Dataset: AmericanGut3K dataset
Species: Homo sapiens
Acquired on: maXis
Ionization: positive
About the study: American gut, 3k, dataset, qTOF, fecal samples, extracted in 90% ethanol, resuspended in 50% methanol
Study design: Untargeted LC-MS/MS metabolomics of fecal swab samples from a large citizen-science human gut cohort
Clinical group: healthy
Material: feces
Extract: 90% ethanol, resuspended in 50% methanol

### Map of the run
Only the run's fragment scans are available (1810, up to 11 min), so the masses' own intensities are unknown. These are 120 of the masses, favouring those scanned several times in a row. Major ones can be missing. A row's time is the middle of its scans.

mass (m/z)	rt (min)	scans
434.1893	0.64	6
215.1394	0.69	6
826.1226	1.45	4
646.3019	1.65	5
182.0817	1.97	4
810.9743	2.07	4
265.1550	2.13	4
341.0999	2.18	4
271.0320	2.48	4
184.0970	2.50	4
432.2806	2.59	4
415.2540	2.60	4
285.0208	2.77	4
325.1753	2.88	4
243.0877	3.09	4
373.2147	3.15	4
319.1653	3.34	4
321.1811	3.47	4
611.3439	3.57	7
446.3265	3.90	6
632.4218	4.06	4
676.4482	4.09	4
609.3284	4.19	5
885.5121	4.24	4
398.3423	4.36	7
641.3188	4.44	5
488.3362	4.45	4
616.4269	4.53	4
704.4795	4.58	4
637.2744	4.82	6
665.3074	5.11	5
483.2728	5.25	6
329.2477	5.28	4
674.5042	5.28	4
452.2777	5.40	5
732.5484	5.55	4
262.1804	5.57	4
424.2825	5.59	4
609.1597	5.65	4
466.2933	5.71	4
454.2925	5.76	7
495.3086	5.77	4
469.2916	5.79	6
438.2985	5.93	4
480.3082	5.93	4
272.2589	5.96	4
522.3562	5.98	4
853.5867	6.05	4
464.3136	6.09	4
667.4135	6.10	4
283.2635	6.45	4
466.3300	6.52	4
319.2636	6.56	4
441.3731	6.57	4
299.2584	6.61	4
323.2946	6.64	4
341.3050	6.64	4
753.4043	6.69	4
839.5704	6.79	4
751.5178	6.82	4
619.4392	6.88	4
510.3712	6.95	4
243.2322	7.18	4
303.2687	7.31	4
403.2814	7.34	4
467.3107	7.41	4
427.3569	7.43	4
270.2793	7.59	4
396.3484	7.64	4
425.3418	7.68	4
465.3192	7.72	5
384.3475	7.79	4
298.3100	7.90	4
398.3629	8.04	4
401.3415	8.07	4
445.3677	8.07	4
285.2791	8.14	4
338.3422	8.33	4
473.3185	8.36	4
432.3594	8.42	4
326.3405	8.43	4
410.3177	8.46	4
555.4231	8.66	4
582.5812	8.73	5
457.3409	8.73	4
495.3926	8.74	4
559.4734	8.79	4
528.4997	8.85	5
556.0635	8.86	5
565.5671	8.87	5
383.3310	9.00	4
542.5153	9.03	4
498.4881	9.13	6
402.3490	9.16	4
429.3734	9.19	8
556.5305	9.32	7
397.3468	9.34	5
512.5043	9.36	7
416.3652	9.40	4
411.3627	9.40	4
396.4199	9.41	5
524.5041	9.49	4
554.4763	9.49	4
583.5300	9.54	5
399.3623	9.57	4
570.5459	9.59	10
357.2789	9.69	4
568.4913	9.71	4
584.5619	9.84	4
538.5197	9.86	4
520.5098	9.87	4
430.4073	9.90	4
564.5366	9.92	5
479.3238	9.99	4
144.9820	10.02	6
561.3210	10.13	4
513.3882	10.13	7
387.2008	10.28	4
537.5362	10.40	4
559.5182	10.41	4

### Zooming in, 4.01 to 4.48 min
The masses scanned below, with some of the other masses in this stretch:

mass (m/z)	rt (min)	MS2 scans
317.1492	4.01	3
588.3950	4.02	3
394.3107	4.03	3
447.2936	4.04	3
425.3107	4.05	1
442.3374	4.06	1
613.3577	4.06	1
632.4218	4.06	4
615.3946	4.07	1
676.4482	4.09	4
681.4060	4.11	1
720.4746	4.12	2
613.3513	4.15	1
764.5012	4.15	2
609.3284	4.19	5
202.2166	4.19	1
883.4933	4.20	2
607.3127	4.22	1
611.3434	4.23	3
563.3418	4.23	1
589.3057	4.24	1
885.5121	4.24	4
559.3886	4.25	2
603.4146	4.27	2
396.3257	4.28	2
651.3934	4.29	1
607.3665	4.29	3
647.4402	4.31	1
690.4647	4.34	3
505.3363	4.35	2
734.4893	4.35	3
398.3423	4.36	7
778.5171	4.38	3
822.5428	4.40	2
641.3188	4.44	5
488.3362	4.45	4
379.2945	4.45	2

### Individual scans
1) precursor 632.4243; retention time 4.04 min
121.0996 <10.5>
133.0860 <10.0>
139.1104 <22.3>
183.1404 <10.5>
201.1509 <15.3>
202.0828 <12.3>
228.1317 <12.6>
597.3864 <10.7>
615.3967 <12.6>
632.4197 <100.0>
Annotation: Tentative composition C29H62NO13+. This scan alone may not settle the call.

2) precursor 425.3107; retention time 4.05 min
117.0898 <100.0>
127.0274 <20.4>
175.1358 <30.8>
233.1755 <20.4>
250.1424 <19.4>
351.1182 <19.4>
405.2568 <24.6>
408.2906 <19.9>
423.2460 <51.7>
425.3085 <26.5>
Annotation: Tentatively PPG (7), CC(O)COC(C)COC(C)COC(C)COC(C)COC(C)COC(C)CO (C21H44O8, [M+H]+). Some main peaks are unassigned, so the spectrum may be mixed.

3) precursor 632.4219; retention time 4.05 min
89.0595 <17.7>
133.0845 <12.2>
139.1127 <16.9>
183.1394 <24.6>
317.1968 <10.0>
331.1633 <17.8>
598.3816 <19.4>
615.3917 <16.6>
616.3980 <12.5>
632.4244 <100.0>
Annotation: Tentative composition C29H62NO13+. This scan alone may not settle the call.

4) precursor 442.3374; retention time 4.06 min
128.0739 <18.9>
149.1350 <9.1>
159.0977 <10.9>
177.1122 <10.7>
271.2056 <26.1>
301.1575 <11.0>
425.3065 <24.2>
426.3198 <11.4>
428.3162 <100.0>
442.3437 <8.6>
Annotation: Appears at about the same time as scan 2, and the two masses fit one molecule, C21H44O8, as [M+H]+ there and [M+NH4]+ here. So this ion is probably C21H48NO8+.

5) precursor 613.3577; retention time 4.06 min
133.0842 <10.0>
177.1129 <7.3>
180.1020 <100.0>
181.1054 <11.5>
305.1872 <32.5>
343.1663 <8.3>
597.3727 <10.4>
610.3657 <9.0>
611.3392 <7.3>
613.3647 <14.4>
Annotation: Tentative composition C33H49N4O7+. Confidence 0.60. Likely class: Tetrapyrroles and derivatives.
Peak assignments: 613.3647: C33H49N4O7+ precursor | 343.1663: C19H23N2O4+ | 180.1020: C10H14NO2+

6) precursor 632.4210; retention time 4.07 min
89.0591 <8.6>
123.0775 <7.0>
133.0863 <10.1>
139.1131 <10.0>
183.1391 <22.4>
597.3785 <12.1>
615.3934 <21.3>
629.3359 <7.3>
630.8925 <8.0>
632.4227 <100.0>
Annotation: Tentative composition C29H62NO13+. This scan alone may not settle the call.

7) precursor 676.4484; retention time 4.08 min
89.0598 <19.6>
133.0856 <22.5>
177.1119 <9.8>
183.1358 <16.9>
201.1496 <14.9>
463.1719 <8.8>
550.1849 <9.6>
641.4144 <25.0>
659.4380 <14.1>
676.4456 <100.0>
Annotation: Fragments with one fitting formula: 89.0598 C4H9O2+. Formula: undetermined. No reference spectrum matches.

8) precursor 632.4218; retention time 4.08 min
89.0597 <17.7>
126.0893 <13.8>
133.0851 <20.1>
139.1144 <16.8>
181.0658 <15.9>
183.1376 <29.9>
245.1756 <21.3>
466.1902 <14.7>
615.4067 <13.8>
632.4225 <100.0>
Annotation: Tentative composition C29H62NO13+. This scan alone may not settle the call.

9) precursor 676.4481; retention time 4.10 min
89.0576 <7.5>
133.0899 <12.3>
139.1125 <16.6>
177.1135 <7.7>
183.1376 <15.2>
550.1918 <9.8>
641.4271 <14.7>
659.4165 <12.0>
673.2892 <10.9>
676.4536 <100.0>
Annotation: Fragments with one fitting formula: 139.1125 C9H15O+. Formula: undetermined. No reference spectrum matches.

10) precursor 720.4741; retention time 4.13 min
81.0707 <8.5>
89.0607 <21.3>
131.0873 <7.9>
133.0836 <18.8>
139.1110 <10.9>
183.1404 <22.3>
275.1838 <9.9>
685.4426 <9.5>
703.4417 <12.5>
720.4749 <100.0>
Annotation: Fragments with one fitting formula: 81.0707 C6H9+. Formula: undetermined. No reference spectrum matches.

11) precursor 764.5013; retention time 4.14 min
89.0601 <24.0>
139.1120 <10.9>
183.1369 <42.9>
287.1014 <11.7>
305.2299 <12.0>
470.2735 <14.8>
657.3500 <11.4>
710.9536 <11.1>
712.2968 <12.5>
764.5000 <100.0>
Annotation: Fragments with one fitting formula: 139.1120 C9H15O+, 89.0601 C4H9O2+. Formula: undetermined. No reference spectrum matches.

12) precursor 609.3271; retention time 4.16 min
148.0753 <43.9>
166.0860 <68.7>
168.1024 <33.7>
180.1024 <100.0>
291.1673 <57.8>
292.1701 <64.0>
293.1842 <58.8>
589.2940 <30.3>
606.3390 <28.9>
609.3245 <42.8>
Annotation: C33H45N4O7+; most likely C33H44N4O7 as [M+H]+. No structure assigned. Confidence 0.81. Likely class: Tetrapyrroles and derivatives. This scan alone may not settle the call.
Peak assignments: 293.1842: C16H25N2O3+ | 292.1701: C20H22NO+ | 180.1024: C10H14NO2+ | 168.1024: C9H14NO2+ | 166.0860: C9H12NO2+ | 148.0753: C9H10NO+
Chance of each structure for C33H44N4O7 [M+H]+: 0.25 CCC1=C(C)C(Cc2[nH]c(Cc3[nH]c(CC4NC(=O)C(C)=C4CCO)c(C)c3CCC(=O)O)c(CCC(=O)O)c2C)NC1=O | 0.03 CC=C1C(=O)NC(Cc2[nH]c(Cc3[nH]c(=CC4NC(=O)C(C)C4CC)c(=CO)c3CCC(=O)O)c(CCC(=O)O)c2C)C1C | 0.03 CCC1C(=O)NC(Cc2[nH]c(Cc3[nH]c(C=C4NC(=O)C(C)C4CC)c(C)c3CCC(=O)O)c(CCC(=O)O)c2C)C1=CO | 0.69 none of these

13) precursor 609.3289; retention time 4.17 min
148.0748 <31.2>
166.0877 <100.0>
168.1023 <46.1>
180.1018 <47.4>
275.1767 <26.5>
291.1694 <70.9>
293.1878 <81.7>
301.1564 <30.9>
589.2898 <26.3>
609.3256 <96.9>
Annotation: C33H45N4O7+; most likely C33H44N4O7 as [M+H]+. No structure assigned. Confidence 0.81. Likely class: Tetrapyrroles and derivatives. This scan alone may not settle the call.
Peak assignments: 609.3256: C33H45N4O7+ precursor | 291.1694: C16H23N2O3+ | 180.1018: C10H14NO2+ | 168.1023: C9H14NO2+ | 148.0748: C9H10NO+
Chance of each structure for C33H44N4O7 [M+H]+: 0.25 CCC1=C(C)C(Cc2[nH]c(Cc3[nH]c(CC4NC(=O)C(C)=C4CCO)c(C)c3CCC(=O)O)c(CCC(=O)O)c2C)NC1=O | 0.03 CC=C1C(=O)NC(Cc2[nH]c(Cc3[nH]c(=CC4NC(=O)C(C)C4CC)c(=CO)c3CCC(=O)O)c(CCC(=O)O)c2C)C1C | 0.03 CCC1C(=O)NC(Cc2[nH]c(Cc3[nH]c(C=C4NC(=O)C(C)C4CC)c(C)c3CCC(=O)O)c(CCC(=O)O)c2C)C1=CO | 0.69 none of these

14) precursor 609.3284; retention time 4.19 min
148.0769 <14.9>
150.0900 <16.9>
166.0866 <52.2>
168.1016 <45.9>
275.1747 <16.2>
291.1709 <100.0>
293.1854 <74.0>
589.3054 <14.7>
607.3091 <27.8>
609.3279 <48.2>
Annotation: C33H45N4O7+; most likely C33H44N4O7 as [M+H]+. No structure assigned. Confidence 0.80.
Peak assignments: 609.3279: C33H45N4O7+ precursor | 293.1854: C16H25N2O3+ | 291.1709: C16H23N2O3+ | 275.1747: C16H23N2O2+ | 168.1016: C9H14NO2+ | 166.0866: C9H12NO2+

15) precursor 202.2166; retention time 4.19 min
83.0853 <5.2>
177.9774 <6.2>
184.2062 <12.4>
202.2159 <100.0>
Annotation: C12H28NO+; most likely C12H27NO as [M+H]+. No structure assigned. Confidence 0.78.
Peak assignments: 202.2159: C12H28NO+ precursor | 184.2062: C12H26N+ loss of H2O | 83.0853: C6H11+
Chance of each structure for C12H27NO [M+H]+: 0.37 1-aminododecan-2-ol, CCCCCCCCCCC(O)CN | 0.08 12-aminododecan-5-ol, CCCCC(O)CCCCCCCN | 0.55 none of these

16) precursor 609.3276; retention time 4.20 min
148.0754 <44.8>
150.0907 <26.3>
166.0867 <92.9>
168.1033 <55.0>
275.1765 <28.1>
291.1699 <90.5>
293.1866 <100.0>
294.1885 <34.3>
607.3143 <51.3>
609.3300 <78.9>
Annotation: C33H45N4O7+; most likely C33H44N4O7 as [M+H]+. No structure assigned. Confidence 0.81.
Peak assignments: 609.3300: C33H45N4O7+ precursor | 293.1866: C16H25N2O3+ | 291.1699: C16H23N2O3+ | 275.1765: C16H23N2O2+ | 166.0867: C9H12NO2+ | 150.0907: C9H12NO+ | 148.0754: C9H10NO+

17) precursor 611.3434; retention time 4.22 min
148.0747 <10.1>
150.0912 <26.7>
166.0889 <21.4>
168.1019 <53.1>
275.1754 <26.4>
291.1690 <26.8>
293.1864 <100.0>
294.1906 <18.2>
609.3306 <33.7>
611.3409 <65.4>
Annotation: C33H47N4O7+; most likely C33H46N4O7 as [M+H]+. No structure assigned. Confidence 0.81.
Peak assignments: 611.3409: C33H47N4O7+ precursor | 293.1864: C16H25N2O3+ | 291.1690: C16H23N2O3+ | 275.1754: C16H23N2O2+ | 168.1019: C9H14NO2+ | 150.0912: C9H12NO+ | 148.0747: C9H10NO+

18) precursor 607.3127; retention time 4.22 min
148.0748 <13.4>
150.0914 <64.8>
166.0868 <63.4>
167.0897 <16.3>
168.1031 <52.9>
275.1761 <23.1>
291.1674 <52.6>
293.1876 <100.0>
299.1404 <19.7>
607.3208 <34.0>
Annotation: Tentative composition C33H43N4O7+. Confidence 0.74.
Peak assignments: 299.1404: C20H17N3+• | 275.1761: C16H23N2O2+ | 166.0868: C9H12NO2+ | 150.0914: C9H12NO+ | 148.0748: C9H10NO+

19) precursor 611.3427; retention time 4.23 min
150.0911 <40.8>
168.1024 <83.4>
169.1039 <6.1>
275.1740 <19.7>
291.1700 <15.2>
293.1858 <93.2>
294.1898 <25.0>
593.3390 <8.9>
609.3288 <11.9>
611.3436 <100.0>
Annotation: C33H47N4O7+; most likely C33H46N4O7 as [M+H]+. No structure assigned. Confidence 0.80. Likely class: Tetrapyrroles and derivatives.
Peak assignments: 611.3436: C33H47N4O7+ precursor | 293.1858: C16H25N2O3+ | 291.1700: C16H23N2O3+ | 275.1740: C16H23N2O2+ | 168.1024: C9H14NO2+ | 150.0911: C9H12NO+

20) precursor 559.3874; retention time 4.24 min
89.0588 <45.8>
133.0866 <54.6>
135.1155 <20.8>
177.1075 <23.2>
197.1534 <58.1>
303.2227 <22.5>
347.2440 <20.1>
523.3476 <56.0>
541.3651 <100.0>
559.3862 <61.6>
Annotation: Fragments with one fitting formula: 133.0866 C6H13O3+, 89.0588 C4H9O2+. Formula: undetermined. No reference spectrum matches.

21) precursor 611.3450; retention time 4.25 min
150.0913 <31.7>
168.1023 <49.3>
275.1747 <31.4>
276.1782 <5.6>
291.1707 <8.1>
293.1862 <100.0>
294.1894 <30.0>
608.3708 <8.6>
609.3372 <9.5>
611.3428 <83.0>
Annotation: C33H47N4O7+; most likely C33H46N4O7 as [M+H]+. No structure assigned. This scan alone may not settle the call. Confidence 0.79.
Peak assignments: 611.3428: C33H47N4O7+ precursor | 293.1862: C16H25N2O3+ | 291.1707: C16H23N2O3+ | 275.1747: C16H23N2O2+ | 168.1023: C9H14NO2+ | 150.0913: C9H12NO+

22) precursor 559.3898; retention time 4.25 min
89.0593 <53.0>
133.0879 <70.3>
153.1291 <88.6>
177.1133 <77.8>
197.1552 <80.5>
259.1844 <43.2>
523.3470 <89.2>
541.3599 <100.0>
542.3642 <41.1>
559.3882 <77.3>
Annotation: Fragments with one fitting formula: 89.0593 C4H9O2+. Formula: undetermined. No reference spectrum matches.

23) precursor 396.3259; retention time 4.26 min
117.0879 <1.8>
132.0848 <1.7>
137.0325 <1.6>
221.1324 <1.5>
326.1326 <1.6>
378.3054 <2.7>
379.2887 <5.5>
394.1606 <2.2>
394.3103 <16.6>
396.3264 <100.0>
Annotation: Composition C27H42NO+; not identified further. This scan alone may not settle the call.

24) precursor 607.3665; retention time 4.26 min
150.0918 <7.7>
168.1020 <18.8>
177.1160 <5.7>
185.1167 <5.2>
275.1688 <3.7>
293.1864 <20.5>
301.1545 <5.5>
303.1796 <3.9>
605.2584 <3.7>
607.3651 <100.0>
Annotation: Tentative composition C25H55N2O14+. This scan alone may not settle the call. Confidence 0.55.
Peak assignments: 607.3651: C25H55N2O14+ precursor | 303.1796: C15H27O6+ | 301.1545: C17H21N2O3+ | 293.1864: C16H25N2O3+ | 185.1167: C10H17O3+ | 168.1020: C9H14NO2+ | 150.0918: C9H12NO+

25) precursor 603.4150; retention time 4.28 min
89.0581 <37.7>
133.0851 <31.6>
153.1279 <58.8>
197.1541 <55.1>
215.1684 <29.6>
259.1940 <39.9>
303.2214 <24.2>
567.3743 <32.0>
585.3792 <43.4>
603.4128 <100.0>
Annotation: Fragments with one fitting formula: 153.1279 C10H17O+. Formula: undetermined. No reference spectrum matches.

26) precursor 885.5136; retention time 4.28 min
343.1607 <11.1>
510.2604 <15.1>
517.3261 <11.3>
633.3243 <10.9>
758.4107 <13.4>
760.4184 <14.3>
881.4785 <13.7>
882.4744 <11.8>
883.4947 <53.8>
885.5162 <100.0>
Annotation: Formula: undetermined. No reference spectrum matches.

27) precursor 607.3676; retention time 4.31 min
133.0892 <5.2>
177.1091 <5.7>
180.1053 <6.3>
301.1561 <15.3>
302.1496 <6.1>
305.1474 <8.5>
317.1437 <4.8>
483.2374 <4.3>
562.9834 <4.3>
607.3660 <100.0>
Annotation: Tentative composition C28H56NaO12+. This ion alone may not settle the call.

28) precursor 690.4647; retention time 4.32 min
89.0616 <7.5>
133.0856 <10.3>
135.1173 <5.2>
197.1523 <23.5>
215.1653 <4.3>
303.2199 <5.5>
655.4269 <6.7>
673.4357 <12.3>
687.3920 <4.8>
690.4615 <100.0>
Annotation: Composition C32H68NO14+; not identified further. Confidence 0.96. Likely class: Fatty Acyls. This scan alone may not settle the call.
Peak assignments: 690.4615: C32H68NO14+ precursor | 673.4357: C32H65O14+ loss of NH3 | 655.4269: C32H63O13+ loss of H2O + NH3 | 303.2199: C19H29NO2+• | 215.1653: C15H21N+• | 197.1523: C12H21O2+ | 135.1173: C10H15+ | 133.0856: C6H13O3+

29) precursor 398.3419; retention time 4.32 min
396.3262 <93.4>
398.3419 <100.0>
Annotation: Composition C27H44NO+; not identified further.

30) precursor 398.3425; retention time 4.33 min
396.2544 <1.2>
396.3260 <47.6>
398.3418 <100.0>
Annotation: Tentative composition C27H44NO+.

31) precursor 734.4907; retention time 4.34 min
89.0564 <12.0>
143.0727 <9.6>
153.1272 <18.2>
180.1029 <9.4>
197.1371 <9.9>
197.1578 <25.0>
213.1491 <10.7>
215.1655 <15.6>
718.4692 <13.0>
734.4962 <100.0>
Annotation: Formula: undetermined. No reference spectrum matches.

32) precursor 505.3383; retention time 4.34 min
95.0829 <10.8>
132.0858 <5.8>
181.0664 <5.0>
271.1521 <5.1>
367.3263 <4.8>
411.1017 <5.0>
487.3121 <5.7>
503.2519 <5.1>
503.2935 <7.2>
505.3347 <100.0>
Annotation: Tentative composition C26H49O9+. This scan alone may not settle the call.

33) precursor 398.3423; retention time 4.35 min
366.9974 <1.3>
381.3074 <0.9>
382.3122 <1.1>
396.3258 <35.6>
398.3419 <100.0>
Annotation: Tentative composition C27H44NO+.

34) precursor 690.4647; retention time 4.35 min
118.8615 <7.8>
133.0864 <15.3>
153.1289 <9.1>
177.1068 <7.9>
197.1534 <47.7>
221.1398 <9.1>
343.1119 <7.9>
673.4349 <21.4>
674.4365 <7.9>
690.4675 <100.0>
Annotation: Neutral losses: NH3 to 673.4349. Fragments with one fitting formula: 133.0864 C6H13O3+. Formula: undetermined. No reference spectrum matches.

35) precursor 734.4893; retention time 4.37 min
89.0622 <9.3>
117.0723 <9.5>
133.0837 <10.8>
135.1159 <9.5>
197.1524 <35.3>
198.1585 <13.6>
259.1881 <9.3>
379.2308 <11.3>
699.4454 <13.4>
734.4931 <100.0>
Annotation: Composition C34H72NO15+; not identified further. This scan alone may not settle the call.

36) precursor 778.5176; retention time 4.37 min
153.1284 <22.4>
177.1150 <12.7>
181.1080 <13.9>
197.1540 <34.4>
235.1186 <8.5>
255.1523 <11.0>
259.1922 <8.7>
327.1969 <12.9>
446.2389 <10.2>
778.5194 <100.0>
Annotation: Tentative composition C36H76NO16+. This scan alone may not settle the call.

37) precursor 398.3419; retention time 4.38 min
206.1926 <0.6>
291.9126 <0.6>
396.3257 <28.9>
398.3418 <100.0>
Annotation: Composition C27H44NO+; not identified further.

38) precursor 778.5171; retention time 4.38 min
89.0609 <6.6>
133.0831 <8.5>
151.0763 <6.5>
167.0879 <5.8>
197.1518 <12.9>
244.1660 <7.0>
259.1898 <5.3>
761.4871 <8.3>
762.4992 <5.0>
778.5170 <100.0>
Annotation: Tentative composition C36H76NO16+. This scan alone may not settle the call.

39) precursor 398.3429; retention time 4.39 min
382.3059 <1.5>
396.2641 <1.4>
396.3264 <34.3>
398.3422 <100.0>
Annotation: Composition C27H44NO+; not identified further. This scan alone may not settle the call.

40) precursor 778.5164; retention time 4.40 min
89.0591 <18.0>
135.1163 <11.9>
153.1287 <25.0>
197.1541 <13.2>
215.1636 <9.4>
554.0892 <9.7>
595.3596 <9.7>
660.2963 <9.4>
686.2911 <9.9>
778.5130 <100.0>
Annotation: Tentative composition C36H76NO16+. This scan alone may not settle the call.

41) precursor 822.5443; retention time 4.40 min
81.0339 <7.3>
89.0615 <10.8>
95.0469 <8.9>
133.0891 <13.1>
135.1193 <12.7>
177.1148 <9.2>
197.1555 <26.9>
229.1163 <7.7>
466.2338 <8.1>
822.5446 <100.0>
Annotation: Tentative composition C38H80NO17+. This scan alone may not settle the call.

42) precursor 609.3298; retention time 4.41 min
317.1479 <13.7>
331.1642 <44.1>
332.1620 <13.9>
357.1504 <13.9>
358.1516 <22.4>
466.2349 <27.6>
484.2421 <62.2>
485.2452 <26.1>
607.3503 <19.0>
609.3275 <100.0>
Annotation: C33H45N4O7+; most likely C33H44N4O7 as [M+H]+. No structure assigned. This scan alone may not settle the call. Confidence 0.77.
Peak assignments: 609.3275: C33H45N4O7+ precursor | 484.2421: C26H34N3O6+ | 358.1516: C19H22N2O5+• | 357.1504: C15H23N3O7+• | 331.1642: C18H23N2O4+ | 317.1479: C17H21N2O4+

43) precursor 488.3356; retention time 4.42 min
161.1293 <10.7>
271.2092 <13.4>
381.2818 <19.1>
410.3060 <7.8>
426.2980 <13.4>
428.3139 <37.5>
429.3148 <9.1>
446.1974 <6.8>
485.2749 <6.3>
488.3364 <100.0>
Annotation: Tentative composition C29H46NO5+.

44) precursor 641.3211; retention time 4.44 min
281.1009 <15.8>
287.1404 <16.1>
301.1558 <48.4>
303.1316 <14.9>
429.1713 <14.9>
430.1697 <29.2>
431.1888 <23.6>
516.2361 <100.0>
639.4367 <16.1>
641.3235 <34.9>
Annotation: Formula candidates: C30H49N4O9S+ 0.09. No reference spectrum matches.

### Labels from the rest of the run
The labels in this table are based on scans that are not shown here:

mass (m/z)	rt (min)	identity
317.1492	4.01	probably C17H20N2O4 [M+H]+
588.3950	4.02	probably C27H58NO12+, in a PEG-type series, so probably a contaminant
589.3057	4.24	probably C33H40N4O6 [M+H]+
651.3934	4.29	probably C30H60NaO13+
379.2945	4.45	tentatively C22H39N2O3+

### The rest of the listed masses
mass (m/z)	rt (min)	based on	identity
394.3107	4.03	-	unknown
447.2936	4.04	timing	probably [M+Na]+ of the molecule that gives 425.3107 (tentatively PPG (7)), usually a lab contaminant
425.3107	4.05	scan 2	tentatively PPG (7), C21H44O8 [M+H]+ (the spectrum may be mixed), usually a lab contaminant
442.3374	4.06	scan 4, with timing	probably [M+NH4]+ of the molecule that gives 425.3107 (tentatively PPG (7)), usually a lab contaminant
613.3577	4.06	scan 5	tentatively C33H49N4O7+
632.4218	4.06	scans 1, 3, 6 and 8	tentatively C29H62NO13+, in a PEG-type series, so probably a contaminant
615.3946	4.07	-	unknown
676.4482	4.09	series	likely a PEG-type polymer or detergent, one of a series 44.026 Da apart in neutral mass
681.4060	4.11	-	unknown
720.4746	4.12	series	likely a PEG-type polymer or detergent, one of a series 44.026 Da apart in neutral mass
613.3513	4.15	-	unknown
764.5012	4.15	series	likely a PEG-type polymer or detergent, one of a series 44.026 Da apart in neutral mass
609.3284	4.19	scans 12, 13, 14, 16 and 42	probably C33H44N4O7 [M+H]+
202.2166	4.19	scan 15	probably C12H27NO [M+H]+
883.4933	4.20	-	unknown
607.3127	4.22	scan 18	tentatively C33H43N4O7+
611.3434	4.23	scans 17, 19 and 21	probably C33H46N4O7 [M+H]+
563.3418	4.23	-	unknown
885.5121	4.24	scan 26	unknown
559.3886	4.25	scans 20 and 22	unknown
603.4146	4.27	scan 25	unknown
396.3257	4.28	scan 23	probably C27H42NO+
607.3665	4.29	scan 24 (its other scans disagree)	tentatively C25H55N2O14+
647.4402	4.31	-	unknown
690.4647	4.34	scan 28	probably C32H68NO14+
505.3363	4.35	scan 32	tentatively C26H49O9+
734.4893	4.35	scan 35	probably C34H72NO15+
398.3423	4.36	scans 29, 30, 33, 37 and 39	probably C27H44NO+
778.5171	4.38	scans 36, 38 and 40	tentatively C36H76NO16+
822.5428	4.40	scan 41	tentatively C38H80NO17+
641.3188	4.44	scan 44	unknown
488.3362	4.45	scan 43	tentatively C29H46NO5+

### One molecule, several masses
- At 4.05 min, 3 masses probably come from one molecule, tentatively PPG (7) (C21H44O8), usually a lab contaminant: 425.3107 [M+H]+, 447.2936 [M+Na]+ and 442.3374 [M+NH4]+.